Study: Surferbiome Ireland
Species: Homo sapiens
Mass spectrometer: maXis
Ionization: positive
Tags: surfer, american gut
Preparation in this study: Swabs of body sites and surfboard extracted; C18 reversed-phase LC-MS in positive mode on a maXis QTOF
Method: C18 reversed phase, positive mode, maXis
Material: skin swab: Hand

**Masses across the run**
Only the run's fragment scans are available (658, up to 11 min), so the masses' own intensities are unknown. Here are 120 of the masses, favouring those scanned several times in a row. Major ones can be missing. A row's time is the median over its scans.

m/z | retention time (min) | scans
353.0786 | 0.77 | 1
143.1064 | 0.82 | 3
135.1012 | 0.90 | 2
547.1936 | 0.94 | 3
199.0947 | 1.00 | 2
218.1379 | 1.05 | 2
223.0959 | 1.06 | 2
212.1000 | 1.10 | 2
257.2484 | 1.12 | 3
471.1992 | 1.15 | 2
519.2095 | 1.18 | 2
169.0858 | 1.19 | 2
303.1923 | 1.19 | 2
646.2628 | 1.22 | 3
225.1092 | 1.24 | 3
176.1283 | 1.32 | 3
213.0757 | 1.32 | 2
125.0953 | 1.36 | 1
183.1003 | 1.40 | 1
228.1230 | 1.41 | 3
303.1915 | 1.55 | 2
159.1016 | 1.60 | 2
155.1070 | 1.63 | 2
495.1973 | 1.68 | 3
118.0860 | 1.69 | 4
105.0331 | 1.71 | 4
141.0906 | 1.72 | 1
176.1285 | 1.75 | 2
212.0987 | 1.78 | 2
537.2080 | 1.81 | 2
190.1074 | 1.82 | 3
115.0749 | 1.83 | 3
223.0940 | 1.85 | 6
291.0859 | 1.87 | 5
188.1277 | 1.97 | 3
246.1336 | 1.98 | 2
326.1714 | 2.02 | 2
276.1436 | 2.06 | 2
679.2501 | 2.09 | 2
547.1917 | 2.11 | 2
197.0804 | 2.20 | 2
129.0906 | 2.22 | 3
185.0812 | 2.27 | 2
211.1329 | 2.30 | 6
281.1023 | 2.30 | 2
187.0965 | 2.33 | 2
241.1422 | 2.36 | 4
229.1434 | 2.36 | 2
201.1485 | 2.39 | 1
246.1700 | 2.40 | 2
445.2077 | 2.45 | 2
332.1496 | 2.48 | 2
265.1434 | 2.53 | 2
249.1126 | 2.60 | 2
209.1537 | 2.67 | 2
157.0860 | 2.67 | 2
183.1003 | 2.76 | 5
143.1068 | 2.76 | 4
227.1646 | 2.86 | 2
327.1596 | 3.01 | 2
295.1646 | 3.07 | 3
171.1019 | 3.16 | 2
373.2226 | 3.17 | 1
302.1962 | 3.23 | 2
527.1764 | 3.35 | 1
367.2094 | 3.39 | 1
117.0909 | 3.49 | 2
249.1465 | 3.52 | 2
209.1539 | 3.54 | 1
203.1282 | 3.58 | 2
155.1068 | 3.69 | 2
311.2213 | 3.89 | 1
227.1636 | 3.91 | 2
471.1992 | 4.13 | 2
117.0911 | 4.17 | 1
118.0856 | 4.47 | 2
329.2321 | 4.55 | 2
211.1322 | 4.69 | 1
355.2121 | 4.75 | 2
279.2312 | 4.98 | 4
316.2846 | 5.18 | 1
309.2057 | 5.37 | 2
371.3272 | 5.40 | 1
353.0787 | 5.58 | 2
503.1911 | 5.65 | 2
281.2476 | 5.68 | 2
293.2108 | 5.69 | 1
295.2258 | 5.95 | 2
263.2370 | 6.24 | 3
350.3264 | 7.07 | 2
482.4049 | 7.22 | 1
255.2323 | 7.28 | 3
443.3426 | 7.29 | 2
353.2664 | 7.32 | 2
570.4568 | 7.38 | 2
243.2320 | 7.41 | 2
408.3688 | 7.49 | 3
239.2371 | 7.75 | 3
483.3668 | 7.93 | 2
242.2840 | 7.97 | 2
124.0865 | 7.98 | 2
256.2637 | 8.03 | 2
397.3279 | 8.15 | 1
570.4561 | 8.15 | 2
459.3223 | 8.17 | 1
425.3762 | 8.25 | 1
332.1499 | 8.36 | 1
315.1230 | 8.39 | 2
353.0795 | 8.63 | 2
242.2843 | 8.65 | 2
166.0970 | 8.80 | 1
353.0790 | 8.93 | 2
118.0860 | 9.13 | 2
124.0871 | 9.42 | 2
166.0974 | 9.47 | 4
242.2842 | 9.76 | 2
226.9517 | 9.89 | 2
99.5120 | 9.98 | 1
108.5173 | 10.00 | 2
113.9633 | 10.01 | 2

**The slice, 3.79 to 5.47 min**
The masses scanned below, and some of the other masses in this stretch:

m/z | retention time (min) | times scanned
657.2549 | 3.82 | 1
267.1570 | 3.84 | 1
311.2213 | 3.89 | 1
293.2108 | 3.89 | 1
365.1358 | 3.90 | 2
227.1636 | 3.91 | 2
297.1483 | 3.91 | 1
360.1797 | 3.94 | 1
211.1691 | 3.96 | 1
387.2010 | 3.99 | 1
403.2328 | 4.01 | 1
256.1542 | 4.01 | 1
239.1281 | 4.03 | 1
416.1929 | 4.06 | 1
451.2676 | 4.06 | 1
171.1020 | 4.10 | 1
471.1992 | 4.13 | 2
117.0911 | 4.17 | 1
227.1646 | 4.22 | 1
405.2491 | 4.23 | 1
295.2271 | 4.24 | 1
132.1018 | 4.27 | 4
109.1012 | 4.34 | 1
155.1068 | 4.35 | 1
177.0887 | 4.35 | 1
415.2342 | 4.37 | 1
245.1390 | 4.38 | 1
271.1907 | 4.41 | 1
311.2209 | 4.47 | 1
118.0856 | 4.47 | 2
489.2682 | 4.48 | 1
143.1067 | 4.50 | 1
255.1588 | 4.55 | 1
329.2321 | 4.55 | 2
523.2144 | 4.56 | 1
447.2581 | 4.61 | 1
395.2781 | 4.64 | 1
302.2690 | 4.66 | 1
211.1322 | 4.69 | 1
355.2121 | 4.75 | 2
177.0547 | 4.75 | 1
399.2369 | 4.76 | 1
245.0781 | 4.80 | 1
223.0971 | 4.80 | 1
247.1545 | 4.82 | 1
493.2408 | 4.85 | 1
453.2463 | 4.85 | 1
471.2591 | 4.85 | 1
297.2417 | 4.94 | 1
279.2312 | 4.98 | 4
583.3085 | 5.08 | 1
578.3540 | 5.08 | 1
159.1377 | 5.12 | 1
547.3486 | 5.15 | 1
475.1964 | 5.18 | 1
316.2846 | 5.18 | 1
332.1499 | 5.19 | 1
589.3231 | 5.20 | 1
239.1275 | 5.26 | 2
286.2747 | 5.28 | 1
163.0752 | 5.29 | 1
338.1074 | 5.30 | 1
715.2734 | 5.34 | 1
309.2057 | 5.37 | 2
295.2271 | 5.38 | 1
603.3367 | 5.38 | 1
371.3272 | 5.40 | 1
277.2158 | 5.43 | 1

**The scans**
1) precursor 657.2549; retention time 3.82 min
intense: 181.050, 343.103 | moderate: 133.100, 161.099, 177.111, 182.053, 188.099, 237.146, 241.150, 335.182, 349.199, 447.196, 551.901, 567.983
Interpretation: Not annotated.

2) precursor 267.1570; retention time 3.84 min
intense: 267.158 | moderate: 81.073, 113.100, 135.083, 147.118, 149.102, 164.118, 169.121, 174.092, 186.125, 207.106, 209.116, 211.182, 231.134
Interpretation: Best ion formula, uncertain: C13H24NaO4+. A better scan would help confirm this.

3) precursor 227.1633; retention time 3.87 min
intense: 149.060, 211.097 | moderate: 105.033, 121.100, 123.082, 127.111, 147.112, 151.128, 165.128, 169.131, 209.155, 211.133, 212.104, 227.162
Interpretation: Best ion formula, uncertain: C13H23O3+. A better scan would help confirm this. Some main peaks are unassigned, so the spectrum may be mixed.

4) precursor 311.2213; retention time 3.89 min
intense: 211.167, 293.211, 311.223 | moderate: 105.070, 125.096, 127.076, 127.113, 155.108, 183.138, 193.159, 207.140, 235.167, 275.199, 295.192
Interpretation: Best ion formula, uncertain: C18H31O4+.

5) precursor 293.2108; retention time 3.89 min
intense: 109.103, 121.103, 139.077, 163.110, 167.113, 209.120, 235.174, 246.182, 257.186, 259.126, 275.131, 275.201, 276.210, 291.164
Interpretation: The ion is C18H29O3+. A better scan would help confirm this. Some main peaks are unassigned, so the spectrum may be mixed.

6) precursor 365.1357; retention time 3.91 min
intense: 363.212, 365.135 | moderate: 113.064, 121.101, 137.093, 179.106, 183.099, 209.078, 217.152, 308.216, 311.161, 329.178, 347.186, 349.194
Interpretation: The ion is C20H22NaO5+. Another ion of the same compound would help confirm this.

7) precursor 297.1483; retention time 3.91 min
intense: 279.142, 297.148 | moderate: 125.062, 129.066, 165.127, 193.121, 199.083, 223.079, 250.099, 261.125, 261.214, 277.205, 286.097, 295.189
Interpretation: Best ion formula, uncertain: C19H21O3+. A better scan would help confirm this. Some main peaks are unassigned, so the spectrum may be mixed.

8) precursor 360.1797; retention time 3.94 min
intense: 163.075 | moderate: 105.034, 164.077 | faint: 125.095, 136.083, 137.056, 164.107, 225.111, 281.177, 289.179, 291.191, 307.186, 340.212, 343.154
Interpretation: Best ion formula, uncertain: C20H26NO5+.
Peak assignments: m/z 105.034 C7H5O+; m/z 163.075 C10H11O2+; m/z 164.107 C10H14NO+; m/z 225.111 C12H17O4+; m/z 289.179 C18H25O3+; m/z 343.154 C20H23O5+

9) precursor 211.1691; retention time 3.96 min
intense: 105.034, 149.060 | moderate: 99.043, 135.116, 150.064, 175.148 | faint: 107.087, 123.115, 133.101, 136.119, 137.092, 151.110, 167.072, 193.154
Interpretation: The ion is C13H23O2+. A better scan would help confirm this. Some main peaks are unassigned, so the spectrum may be mixed.

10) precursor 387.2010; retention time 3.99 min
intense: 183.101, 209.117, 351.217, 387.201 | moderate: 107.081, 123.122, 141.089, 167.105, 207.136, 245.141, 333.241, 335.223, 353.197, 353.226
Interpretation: Neutral losses: C6H12O6 to 207.136. Small ions: 107.081 C3H11N2O2+.

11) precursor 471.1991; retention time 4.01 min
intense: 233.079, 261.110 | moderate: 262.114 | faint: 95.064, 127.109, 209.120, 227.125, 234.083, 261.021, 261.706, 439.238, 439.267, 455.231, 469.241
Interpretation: Best ion formula, uncertain: C24H32NaO8+.
Peak assignments: m/z 227.125 C10H20NaO4+; m/z 233.079 C11H14NaO4+; m/z 261.110 C13H18NaO4+

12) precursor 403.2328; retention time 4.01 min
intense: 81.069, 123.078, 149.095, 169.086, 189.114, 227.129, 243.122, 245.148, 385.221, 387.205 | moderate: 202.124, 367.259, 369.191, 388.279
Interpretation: Best ion formula, uncertain: C20H35O8+.

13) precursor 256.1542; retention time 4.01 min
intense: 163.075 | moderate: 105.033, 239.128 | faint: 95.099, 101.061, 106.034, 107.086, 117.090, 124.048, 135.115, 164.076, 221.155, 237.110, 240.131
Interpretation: Likely formula C13H18O4 ([M+NH4]+, ion C13H22NO4+). Likely class: Benzene and substituted derivatives. A better scan would help confirm this.
Peak assignments: m/z 105.033 C7H5O+; m/z 163.075 C10H11O2+; m/z 239.128 C13H19O4+

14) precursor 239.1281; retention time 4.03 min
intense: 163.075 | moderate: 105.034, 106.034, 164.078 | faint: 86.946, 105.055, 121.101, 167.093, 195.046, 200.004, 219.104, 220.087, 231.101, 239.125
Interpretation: Likely formula C13H18O4 ([M+H]+, ion C13H19O4+). Likely class: Benzene and substituted derivatives. A better scan would help confirm this.
Peak assignments: m/z 105.034 C7H5O+; m/z 163.075 C10H11O2+; m/z 239.125 C13H19O4+ (precursor)

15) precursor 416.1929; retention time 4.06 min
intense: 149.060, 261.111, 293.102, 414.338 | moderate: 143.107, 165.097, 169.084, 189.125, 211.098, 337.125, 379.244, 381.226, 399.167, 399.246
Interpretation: Best ion formula, uncertain: C20H26N5O5+. A better scan would help confirm this.
Peak assignments: m/z 143.107 C8H15O2+; m/z 149.060 C9H9O2+; m/z 165.097 C4H13N4O3+; m/z 169.084 C7H11N3O2+•; m/z 189.125 C8H17N2O3+; m/z 211.098 C12H11N4+; m/z 293.102 C13H15N3O5+•; m/z 399.167 C20H23N4O5+

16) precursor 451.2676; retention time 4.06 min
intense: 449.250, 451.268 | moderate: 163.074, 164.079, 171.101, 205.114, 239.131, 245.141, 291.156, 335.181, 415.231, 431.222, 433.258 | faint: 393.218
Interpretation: Unknown.

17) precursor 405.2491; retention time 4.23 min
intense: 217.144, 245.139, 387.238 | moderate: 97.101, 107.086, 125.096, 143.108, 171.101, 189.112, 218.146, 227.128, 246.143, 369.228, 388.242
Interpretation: Best ion formula, uncertain: C20H37O8+.
Peak assignments: m/z 97.101 C7H13+; m/z 107.086 C8H11+; m/z 125.096 C8H13O+; m/z 171.101 C9H15O3+; m/z 189.112 C9H17O4+; m/z 217.144 C11H21O4+; m/z 227.128 C12H19O4+; m/z 245.139 C12H21O5+; m/z 369.228 C20H33O6+; m/z 387.238 C20H35O7+

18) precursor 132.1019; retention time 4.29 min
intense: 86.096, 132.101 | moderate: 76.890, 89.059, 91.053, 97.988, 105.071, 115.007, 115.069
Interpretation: Likely formula C6H13NO2 ([M+H]+, ion C6H14NO2+).

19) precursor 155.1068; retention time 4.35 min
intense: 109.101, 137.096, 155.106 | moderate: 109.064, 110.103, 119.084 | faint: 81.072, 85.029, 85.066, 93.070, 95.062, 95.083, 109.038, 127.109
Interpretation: Likely formula C9H14O2 ([M+H]+, ion C9H15O2+). A better scan would help confirm this.
Peak assignments: m/z 85.029 C4H5O2+; m/z 93.070 C7H9+; m/z 109.064 C7H9O+; m/z 109.101 C8H13+; m/z 137.096 C9H13O+; m/z 155.106 C9H15O2+ (precursor)
Candidates for C9H14O2 [M+H]+, with the chance of each: 4-methyl-2-propan-2-yl-2,3-dihydropyran-6-one, CC1=CC(=O)OC(C(C)C)C1 0.34; 2-nonen-4-olide, CCCCCC1C=CC(=O)O1 0.14; 2-butan-2-yl-2,3-dihydropyran-6-one, CCC(C)C1CC=CC(=O)O1 0.03; 2-butyl-3-methyl-2H-furan-5-one, CCCCC1OC(=O)C=C1C 0.03; 2-(3-methylcyclohexen-1-yl)acetic acid, CC1C=C(CC(=O)O)CCC1 0.03; none of these 0.43

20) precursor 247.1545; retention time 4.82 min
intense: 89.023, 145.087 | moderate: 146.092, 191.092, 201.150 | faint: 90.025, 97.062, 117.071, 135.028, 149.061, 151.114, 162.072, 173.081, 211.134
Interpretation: Likely formula C12H22O5 ([M+H]+, ion C12H23O5+).
Peak assignments: m/z 89.023 C3H5O3+; m/z 135.028 C4H7O5+; m/z 145.087 C7H13O3+; m/z 173.081 C8H13O4+; m/z 191.092 C8H15O5+; m/z 201.150 C11H21O3+; m/z 211.134 C12H19O3+
Candidates for C12H22O5 [M+H]+, with the chance of each: dibutyl (s)-malate, CCCCOC(=O)CC(O)C(=O)OCCCC 0.19; butyl 2-(2-butoxy-2-oxoethoxy)acetate, CCCCOC(=O)COCC(=O)OCCCC 0.06; none of these 0.75

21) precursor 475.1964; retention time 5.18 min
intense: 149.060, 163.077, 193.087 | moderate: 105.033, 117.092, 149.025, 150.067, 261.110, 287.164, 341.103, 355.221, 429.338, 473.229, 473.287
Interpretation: Small ions: 117.092 C6H13O2+.

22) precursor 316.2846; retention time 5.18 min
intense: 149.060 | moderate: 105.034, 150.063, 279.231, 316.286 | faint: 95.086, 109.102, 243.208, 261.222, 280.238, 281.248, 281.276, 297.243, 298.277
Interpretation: Best ion formula, uncertain: C18H38NO3+. The call may need more than this one scan.

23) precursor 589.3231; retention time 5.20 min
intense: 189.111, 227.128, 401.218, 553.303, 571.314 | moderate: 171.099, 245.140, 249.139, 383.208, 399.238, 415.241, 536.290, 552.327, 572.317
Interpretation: The ion is C29H49O12+. A better scan would help confirm this.

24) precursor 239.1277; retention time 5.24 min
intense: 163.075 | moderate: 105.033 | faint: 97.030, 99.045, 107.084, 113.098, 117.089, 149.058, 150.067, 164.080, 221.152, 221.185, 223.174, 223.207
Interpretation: Likely formula C13H18O4 ([M+H]+, ion C13H19O4+). A better scan would help confirm this.
Peak assignments: m/z 99.045 C5H7O2+; m/z 105.033 C7H5O+; m/z 163.075 C10H11O2+
Candidates for C13H18O4 [M+H]+, with the chance of each: 1-(2-hydroxypropoxy)propan-2-yl benzoate, CC(O)COCC(C)OC(=O)c1ccccc1 0.35; 1-(1-hydroxypropan-2-yloxy)propan-2-yl benzoate, CC(CO)OCC(C)OC(=O)c1ccccc1 0.09; none of these 0.56

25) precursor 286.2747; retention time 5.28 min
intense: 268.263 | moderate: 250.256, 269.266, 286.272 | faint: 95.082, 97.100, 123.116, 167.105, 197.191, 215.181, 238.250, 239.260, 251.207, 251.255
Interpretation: Likely formula C17H35NO2 ([M+H]+, ion C17H36NO2+). A better scan would help confirm this.
Peak assignments: m/z 197.191 C13H25O+; m/z 268.263 C17H34NO+; m/z 286.272 C17H36NO2+ (precursor)

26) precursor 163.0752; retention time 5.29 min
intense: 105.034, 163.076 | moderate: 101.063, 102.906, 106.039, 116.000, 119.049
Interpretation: Likely formula C10H10O2 ([M+H]+, ion C10H11O2+). A better scan would help confirm this.
Peak assignments: m/z 105.034 C7H5O+; m/z 119.049 C8H7O+; m/z 163.076 C10H11O2+ (precursor)
Candidates for C10H10O2 [M+H]+, with the chance of each: Benzoylacetone, CC(=O)CC(=O)c1ccccc1 0.27; Allyl benzoate, C=CCOC(=O)c1ccccc1 0.10; 5-methylidene-4-oxatricyclo[5.2.1.02,6]dec-8-en-3-one, C=C1OC(=O)C2C3C=CC(C3)C12 0.10; none of these 0.53

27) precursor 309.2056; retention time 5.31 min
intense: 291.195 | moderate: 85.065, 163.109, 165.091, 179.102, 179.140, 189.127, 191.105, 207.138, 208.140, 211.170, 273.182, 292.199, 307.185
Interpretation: Best ion formula, uncertain: C18H29O4+.
Peak assignments: m/z 85.065 C5H9O+; m/z 165.091 C10H13O2+; m/z 189.127 C13H17O+; m/z 207.138 C13H19O2+; m/z 211.170 C13H23O2+; m/z 291.195 C18H27O3+

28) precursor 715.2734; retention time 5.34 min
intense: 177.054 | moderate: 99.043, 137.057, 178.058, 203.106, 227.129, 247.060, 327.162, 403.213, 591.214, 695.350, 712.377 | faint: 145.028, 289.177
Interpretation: Best ion formula, uncertain: C38H44NaO12+.
Peak assignments: m/z 99.043 C5H7O2+; m/z 137.057 C6H10NaO2+; m/z 145.028 C9H5O2+; m/z 177.054 C10H9O3+; m/z 227.129 C12H19O4+; m/z 247.060 C13H11O5+; m/z 289.177 C16H26NaO3+; m/z 403.213 C23H31O6+

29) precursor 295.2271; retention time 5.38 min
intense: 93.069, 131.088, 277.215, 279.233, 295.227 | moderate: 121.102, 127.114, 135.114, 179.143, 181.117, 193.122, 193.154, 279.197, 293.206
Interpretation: The ion is C18H31O3+.

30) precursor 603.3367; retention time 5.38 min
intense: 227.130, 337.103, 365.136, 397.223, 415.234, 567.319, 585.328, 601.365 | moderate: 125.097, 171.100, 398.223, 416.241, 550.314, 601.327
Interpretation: The ion is C30H51O12+. A better scan would help confirm this.

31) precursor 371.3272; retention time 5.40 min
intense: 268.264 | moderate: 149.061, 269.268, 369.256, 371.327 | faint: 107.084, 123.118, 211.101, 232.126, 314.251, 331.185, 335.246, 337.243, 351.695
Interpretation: The ion is C21H43N2O3+.
Peak assignments: m/z 123.118 C9H15+; m/z 268.264 C17H34NO+; m/z 371.327 C21H43N2O3+ (precursor)

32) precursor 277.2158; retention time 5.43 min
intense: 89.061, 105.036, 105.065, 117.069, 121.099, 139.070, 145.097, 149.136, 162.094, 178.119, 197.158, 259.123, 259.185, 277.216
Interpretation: Best ion formula, uncertain: C18H29O2+. Some main peaks are unassigned, so the spectrum may be mixed.

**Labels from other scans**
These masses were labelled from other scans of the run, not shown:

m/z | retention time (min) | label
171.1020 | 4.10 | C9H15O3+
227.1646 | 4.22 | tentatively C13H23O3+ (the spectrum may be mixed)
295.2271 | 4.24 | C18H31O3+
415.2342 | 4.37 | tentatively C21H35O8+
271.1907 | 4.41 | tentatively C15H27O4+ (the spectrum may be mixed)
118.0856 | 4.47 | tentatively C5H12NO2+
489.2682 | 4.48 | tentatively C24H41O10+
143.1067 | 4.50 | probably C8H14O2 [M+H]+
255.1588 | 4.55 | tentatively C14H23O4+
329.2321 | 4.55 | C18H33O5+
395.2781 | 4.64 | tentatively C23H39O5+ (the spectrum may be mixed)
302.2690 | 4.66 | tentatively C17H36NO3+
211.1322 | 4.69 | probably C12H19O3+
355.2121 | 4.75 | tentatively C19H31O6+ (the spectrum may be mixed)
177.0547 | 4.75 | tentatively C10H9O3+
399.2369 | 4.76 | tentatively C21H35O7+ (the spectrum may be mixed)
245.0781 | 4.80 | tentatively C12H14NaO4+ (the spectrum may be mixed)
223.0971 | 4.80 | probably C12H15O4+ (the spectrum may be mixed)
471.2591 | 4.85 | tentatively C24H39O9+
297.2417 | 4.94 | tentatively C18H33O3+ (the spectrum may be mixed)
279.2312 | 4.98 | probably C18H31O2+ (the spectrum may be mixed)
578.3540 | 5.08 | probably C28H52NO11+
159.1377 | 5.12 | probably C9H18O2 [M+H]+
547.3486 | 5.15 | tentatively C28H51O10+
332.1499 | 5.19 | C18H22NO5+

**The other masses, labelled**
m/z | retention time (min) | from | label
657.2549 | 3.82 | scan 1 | unknown
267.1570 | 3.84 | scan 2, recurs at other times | tentatively C13H24NaO4+ (perhaps background, or a peak's tail)
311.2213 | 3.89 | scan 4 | tentatively C18H31O4+
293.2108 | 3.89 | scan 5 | probably C18H29O3+ (the spectrum may be mixed)
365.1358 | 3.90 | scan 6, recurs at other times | probably C20H22NaO5+ (perhaps background, or a peak's tail)
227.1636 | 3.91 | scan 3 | tentatively C13H23O3+ (the spectrum may be mixed)
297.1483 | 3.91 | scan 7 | tentatively C19H21O3+ (the spectrum may be mixed)
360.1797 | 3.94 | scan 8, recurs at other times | tentatively C20H26NO5+ (perhaps background, or a peak's tail)
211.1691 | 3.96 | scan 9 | probably C13H23O2+ (the spectrum may be mixed)
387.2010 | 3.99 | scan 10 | unknown
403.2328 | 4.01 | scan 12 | tentatively C20H35O8+
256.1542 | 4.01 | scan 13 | probably C13H18O4 [M+NH4]+
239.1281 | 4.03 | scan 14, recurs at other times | probably C13H18O4 [M+H]+ (perhaps background, or a peak's tail)
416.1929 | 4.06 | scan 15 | tentatively C20H26N5O5+
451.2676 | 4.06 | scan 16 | unknown
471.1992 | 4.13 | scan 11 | tentatively C24H32NaO8+
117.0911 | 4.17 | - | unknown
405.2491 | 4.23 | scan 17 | tentatively C20H37O8+
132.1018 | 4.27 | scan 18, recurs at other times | probably C6H13NO2 [M+H]+ (perhaps background, or a peak's tail)
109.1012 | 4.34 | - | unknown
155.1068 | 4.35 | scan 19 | probably C9H14O2 [M+H]+
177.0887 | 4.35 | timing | probably [M+Na]+ of the molecule that gives 155.1068 (C9H14O2)
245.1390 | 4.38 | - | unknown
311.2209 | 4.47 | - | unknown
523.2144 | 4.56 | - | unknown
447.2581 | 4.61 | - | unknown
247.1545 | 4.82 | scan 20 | probably C12H22O5 [M+H]+
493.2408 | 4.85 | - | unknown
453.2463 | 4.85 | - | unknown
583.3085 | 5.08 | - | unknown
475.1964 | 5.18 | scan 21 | unknown
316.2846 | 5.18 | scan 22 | tentatively C18H38NO3+
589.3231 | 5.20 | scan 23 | probably C29H49O12+
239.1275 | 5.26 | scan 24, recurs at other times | probably C13H18O4 [M+H]+ (perhaps background, or a peak's tail)
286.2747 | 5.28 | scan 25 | probably C17H35NO2 [M+H]+
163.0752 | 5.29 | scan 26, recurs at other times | probably C10H10O2 [M+H]+ (perhaps background, or a peak's tail)
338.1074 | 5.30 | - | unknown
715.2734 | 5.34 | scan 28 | tentatively C38H44NaO12+
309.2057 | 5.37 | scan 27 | tentatively C18H29O4+
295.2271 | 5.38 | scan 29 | probably C18H31O3+
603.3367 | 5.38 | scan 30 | probably C30H51O12+
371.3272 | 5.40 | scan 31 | C21H43N2O3+
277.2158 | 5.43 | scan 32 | tentatively C18H29O2+ (the spectrum may be mixed)

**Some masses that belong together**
- At 4.35 min, 2 masses probably come from one molecule, C9H14O2: 155.1068 [M+H]+ and 177.0887 [M+Na]+.